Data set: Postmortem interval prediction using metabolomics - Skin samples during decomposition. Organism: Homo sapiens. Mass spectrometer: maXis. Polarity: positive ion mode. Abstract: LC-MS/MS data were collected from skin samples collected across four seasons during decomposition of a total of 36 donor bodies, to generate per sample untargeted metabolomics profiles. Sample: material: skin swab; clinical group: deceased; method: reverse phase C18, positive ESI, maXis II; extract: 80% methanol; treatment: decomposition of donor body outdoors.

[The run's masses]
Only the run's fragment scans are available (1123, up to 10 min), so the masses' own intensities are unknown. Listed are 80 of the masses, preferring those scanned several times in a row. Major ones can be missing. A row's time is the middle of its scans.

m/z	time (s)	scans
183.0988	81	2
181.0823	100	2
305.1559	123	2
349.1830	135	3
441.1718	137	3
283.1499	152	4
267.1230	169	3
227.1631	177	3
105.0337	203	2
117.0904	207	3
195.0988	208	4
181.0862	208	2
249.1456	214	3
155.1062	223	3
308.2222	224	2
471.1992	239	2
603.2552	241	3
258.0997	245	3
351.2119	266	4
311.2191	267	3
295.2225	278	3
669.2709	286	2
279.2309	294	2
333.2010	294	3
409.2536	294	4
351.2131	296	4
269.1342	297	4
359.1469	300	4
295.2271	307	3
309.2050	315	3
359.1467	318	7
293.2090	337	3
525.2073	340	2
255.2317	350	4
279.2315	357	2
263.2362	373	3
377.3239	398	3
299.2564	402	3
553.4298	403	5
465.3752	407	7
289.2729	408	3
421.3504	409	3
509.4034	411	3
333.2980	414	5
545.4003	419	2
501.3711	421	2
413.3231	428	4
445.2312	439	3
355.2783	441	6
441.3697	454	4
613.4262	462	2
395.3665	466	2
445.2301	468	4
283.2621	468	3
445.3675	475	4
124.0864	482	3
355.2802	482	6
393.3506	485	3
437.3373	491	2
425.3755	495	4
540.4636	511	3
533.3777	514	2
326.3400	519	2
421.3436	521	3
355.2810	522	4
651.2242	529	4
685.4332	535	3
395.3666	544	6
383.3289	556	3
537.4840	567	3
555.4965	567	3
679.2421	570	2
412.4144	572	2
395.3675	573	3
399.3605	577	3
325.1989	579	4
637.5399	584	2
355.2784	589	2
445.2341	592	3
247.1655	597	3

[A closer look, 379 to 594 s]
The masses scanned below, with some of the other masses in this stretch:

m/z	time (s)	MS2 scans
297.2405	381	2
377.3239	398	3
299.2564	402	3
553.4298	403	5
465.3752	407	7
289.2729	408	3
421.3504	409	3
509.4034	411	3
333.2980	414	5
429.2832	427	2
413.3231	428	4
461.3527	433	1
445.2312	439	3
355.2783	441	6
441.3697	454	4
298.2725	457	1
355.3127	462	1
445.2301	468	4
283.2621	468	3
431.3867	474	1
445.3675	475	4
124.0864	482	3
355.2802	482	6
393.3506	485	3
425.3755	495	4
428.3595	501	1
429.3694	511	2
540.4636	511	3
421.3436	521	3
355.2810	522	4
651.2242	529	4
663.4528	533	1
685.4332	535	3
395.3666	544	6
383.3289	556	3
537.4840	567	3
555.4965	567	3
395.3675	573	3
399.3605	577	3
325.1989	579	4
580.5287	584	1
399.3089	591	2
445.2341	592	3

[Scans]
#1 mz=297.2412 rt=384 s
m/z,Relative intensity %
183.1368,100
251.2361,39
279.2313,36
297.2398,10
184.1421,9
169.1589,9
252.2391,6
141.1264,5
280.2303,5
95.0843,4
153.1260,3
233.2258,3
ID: Composition C18H33O3+; not identified further.
Peak formulas, by exact mass:
m/z 297.2398 precursor
m/z 279.2313 C18H31O2+ (loss of H2O)
m/z 251.2361 C17H31O+ (loss of CH2O2)
m/z 183.1368 C11H19O2+
m/z 169.1589 C11H21O+
m/z 141.1264 C9H17O+

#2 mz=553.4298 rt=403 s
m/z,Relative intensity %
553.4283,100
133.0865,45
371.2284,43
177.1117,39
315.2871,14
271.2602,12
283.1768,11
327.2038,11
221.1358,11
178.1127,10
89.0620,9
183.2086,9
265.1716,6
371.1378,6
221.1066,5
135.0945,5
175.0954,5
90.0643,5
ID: Likely formula C29H60O9 ([M+H]+, ion C29H61O9+).
Structure candidates for C29H60O9 [M+H]+, most likely first:
CCCCCCCCCCCCCOCCOCCOCCOCCOCCOCCOCCOCCO 0.36
CC(C)CCCCCCCCCCOCCOCCOCCOCCOCCOCCOCCOCCO 0.05
none of these 0.59
Peak formulas, by exact mass:
m/z 553.4283 precursor
m/z 371.2284 C16H35O9+
m/z 327.2038 C14H31O8+
m/z 315.2871 C19H39O3+
m/z 283.1768 C12H27O7+
m/z 177.1117 C8H17O4+
m/z 175.0954 C8H15O4+
m/z 133.0865 C6H13O3+

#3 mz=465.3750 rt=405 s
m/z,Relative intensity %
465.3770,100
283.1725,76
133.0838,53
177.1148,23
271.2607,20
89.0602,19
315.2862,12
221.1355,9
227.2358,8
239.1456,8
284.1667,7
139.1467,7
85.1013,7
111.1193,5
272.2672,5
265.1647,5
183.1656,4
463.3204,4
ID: Likely formula C25H52O7 ([M+H]+, ion C25H53O7+).
Structure candidates for C25H52O7 [M+H]+, most likely first:
CCCCCCCCCCCCCOCCOCCOCCOCCOCCOCCO 0.33
CC(C)CCCCCCCCCCOCCOCCOCCOCCOCCOCCO 0.13
none of these 0.54
Peak formulas, by exact mass:
m/z 465.3770 precursor
m/z 315.2862 C19H39O3+
m/z 283.1725 C12H27O7+
m/z 271.2607 C17H35O2+
m/z 265.1647 C12H25O6+
m/z 227.2358 C15H31O+
m/z 139.1467 C10H19+
m/z 85.1013 C6H13+

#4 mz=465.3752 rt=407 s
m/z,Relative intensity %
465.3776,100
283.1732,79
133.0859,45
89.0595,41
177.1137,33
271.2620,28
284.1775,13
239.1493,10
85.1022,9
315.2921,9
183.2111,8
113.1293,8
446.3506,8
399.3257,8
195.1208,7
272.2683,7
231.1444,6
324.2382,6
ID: Likely formula C25H52O7 ([M+H]+, ion C25H53O7+).
Structure candidates for C25H52O7 [M+H]+, most likely first:
CCCCCCCCCCCCCOCCOCCOCCOCCOCCOCCO 0.33
CC(C)CCCCCCCCCCOCCOCCOCCOCCOCCOCCO 0.13
none of these 0.54
Peak formulas, by exact mass:
m/z 465.3776 precursor
m/z 315.2921 C19H39O3+
m/z 283.1732 C12H27O7+
m/z 271.2620 C17H35O2+
m/z 239.1493 C10H23O6+
m/z 195.1208 C8H19O5+
m/z 183.2111 C13H27+
m/z 85.1022 C6H13+

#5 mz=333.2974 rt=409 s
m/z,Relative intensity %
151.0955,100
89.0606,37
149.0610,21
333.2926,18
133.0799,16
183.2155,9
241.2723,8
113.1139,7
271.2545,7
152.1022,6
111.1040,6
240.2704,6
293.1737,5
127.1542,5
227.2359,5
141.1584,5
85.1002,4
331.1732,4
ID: Likely formula C19H40O4 ([M+H]+, ion C19H41O4+). Class: Organooxygen compounds.
Structure candidates for C19H40O4 [M+H]+, most likely first:
2-[2-(2-tridecoxyethoxy)ethoxy]ethanol, CCCCCCCCCCCCCOCCOCCOCCO 0.51
2-[2-[2-(11-methyldodecoxy)ethoxy]ethoxy]ethanol, CC(C)CCCCCCCCCCOCCOCCOCCO 0.05
none of these 0.44
Peak formulas, by exact mass:
m/z 227.2359 C15H31O+
m/z 151.0955 C6H15O4+
m/z 85.1002 C6H13+

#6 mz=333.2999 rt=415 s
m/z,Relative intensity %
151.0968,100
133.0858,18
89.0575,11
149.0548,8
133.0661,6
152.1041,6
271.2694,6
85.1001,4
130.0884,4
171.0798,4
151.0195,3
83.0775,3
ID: Likely formula C19H40O4 ([M+H]+, ion C19H41O4+).
Structure candidates for C19H40O4 [M+H]+, most likely first:
2-[2-(2-tridecoxyethoxy)ethoxy]ethanol, CCCCCCCCCCCCCOCCOCCOCCO 0.51
2-[2-[2-(11-methyldodecoxy)ethoxy]ethoxy]ethanol, CC(C)CCCCCCCCCCOCCOCCOCCO 0.05
none of these 0.44
Peak formulas, by exact mass:
m/z 151.0968 C6H15O4+
m/z 85.1001 C6H13+

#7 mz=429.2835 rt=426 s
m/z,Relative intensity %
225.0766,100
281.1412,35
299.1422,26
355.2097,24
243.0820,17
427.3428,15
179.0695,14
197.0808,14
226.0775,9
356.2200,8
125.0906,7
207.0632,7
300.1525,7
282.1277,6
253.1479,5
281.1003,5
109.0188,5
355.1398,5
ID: Likely formula C23H40O7 ([M+H]+, ion C23H41O7+).
Peak formulas, by exact mass:
m/z 355.2097 C19H31O6+ (loss of C4H10O)
m/z 225.0766 C11H13O5+
m/z 207.0632 C11H11O4+
m/z 197.0808 C10H13O4+
m/z 179.0695 C10H11O3+

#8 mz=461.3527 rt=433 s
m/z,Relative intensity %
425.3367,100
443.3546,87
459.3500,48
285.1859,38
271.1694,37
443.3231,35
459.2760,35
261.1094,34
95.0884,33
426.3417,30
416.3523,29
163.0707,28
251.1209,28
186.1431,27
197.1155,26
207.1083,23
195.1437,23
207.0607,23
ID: Mass differences fit 2 H2O to 425.3367. Formula: undetermined. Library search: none.

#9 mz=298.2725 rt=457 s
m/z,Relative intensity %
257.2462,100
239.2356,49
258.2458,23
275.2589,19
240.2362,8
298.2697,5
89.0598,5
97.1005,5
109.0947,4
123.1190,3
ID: Composition C18H36NO2+; not identified further.
Peak formulas, by exact mass:
m/z 258.2458 C15H32NO2+ (loss of C3H4)
m/z 257.2462 C16H33O2+ (loss of C2H3N)
m/z 239.2356 C16H31O+ (loss of C2H5NO)
m/z 97.1005 C7H13+

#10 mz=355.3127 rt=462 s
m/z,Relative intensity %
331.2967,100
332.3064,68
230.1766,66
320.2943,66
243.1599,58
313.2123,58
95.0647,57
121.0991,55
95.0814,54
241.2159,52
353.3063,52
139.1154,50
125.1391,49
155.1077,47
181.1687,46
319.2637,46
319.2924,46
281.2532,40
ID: Mass differences fit 2 H2O to 319.2924. Formula: undetermined. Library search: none.

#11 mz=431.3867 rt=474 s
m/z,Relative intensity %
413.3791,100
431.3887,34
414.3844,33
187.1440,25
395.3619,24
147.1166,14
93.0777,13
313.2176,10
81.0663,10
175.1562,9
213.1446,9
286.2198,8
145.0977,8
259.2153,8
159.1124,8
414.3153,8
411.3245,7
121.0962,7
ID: Composition C29H51O2+; not identified further.
Peak formulas, by exact mass:
m/z 431.3887 precursor
m/z 413.3791 C29H49O+ (loss of H2O)
m/z 147.1166 C11H15+

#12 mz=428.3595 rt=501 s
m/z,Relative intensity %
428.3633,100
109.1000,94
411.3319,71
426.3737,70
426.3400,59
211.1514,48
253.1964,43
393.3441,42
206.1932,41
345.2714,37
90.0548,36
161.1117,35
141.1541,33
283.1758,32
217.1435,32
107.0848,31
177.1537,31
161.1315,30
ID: Mass differences fit NH3 to 411.3319. Fragments with one fitting formula: 90.0548 C3H8NO2+. Formula: undetermined. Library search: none.

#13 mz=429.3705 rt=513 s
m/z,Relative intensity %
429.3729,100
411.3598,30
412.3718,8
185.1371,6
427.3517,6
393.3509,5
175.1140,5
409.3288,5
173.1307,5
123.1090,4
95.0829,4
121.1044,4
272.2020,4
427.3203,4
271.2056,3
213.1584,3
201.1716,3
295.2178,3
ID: Composition C29H49O2+; not identified further.
Peak formulas, by exact mass:
m/z 429.3729 precursor
m/z 411.3598 C29H47O+ (loss of H2O)
m/z 393.3509 C29H45+ (loss of 2 H2O)
m/z 271.2056 C19H27O+
m/z 173.1307 C13H17+

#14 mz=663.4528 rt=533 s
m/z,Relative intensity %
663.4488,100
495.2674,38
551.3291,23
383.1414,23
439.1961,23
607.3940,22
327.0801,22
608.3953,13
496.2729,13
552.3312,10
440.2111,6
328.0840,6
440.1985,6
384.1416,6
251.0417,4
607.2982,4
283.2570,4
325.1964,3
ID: C42H63O4P, [M+H]+: Tris(2,4-di-tert-butylphenyl)phosphate or an isomer (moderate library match). CC(C)(C)c1ccc(OP(=O)(Oc2ccc(C(C)(C)C)cc2C(C)(C)C)Oc2ccc(C(C)(C)C)cc2C(C)(C)C)c(C(C)(C)C)c1. Class: Organic phosphoric acids and derivatives.
Peak formulas, by exact mass:
m/z 663.4488 precursor
m/z 607.3940 C38H56O4P+ (loss of C4H8)
m/z 551.3291 C34H48O4P+
m/z 495.2674 C30H40O4P+
m/z 383.1414 C22H24O4P+

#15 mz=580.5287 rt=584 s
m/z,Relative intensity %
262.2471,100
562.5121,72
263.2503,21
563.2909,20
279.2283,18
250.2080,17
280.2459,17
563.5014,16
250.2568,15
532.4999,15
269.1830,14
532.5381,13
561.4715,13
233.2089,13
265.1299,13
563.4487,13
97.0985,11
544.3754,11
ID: Best ion formula, uncertain: C36H70NO4+. Some main peaks are unassigned, so the spectrum may be mixed.

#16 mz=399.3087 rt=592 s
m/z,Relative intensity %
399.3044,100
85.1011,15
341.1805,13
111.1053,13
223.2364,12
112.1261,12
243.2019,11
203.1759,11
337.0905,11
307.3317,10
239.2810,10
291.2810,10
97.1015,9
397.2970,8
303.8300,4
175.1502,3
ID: Fragments with one fitting formula: 97.1015 C7H13+, 85.1011 C6H13+. Formula: undetermined. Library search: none.

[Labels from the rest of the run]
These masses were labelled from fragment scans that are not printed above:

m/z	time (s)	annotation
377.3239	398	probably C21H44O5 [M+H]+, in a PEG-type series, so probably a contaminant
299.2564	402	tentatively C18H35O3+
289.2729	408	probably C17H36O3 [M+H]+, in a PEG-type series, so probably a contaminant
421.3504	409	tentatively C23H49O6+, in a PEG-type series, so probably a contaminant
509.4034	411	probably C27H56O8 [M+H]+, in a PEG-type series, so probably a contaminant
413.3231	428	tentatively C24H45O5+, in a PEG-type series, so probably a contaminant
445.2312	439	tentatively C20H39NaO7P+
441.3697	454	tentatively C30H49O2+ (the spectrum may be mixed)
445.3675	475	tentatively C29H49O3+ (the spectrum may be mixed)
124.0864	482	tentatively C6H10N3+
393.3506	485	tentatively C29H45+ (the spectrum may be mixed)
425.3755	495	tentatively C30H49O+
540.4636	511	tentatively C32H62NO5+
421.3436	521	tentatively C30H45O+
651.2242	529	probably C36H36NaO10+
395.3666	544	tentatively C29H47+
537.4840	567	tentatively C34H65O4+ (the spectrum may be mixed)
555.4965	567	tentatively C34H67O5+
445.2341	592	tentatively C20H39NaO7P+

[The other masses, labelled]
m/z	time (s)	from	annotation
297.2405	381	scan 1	C18H33O3+
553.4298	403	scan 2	probably C29H60O9 [M+H]+, in a PEG-type series, so probably a contaminant
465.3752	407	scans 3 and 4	probably C25H52O7 [M+H]+, in a PEG-type series, so probably a contaminant
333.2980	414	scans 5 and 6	probably C19H40O4 [M+H]+, in a PEG-type series, so probably a contaminant
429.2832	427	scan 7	probably C23H40O7 [M+H]+
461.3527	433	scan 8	not assigned
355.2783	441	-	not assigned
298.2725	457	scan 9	C18H36NO2+
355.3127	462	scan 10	not assigned
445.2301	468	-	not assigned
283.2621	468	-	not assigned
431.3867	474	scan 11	C29H51O2+
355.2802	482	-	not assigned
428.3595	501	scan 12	not assigned
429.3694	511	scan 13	C29H49O2+
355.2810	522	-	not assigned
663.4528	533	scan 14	tentatively Tris(2,4-di-tert-butylphenyl)phosphate or an isomer, C42H63O4P [M+H]+, usually a lab contaminant
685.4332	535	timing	probably [M+Na]+ of the molecule that gives 663.4528 (tentatively Tris(2,4-di-tert-butylphenyl)phosphate or an isomer), usually a lab contaminant
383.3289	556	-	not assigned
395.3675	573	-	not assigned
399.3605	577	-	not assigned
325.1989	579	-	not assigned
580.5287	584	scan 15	tentatively C36H70NO4+ (the spectrum may be mixed)
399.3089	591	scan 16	not assigned

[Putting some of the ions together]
- At 533 s, 2 masses probably come from one molecule, tentatively Tris(2,4-di-tert-butylphenyl)phosphate or an isomer (C42H63O4P), usually a lab contaminant: 663.4528 [M+H]+ and 685.4332 [M+Na]+.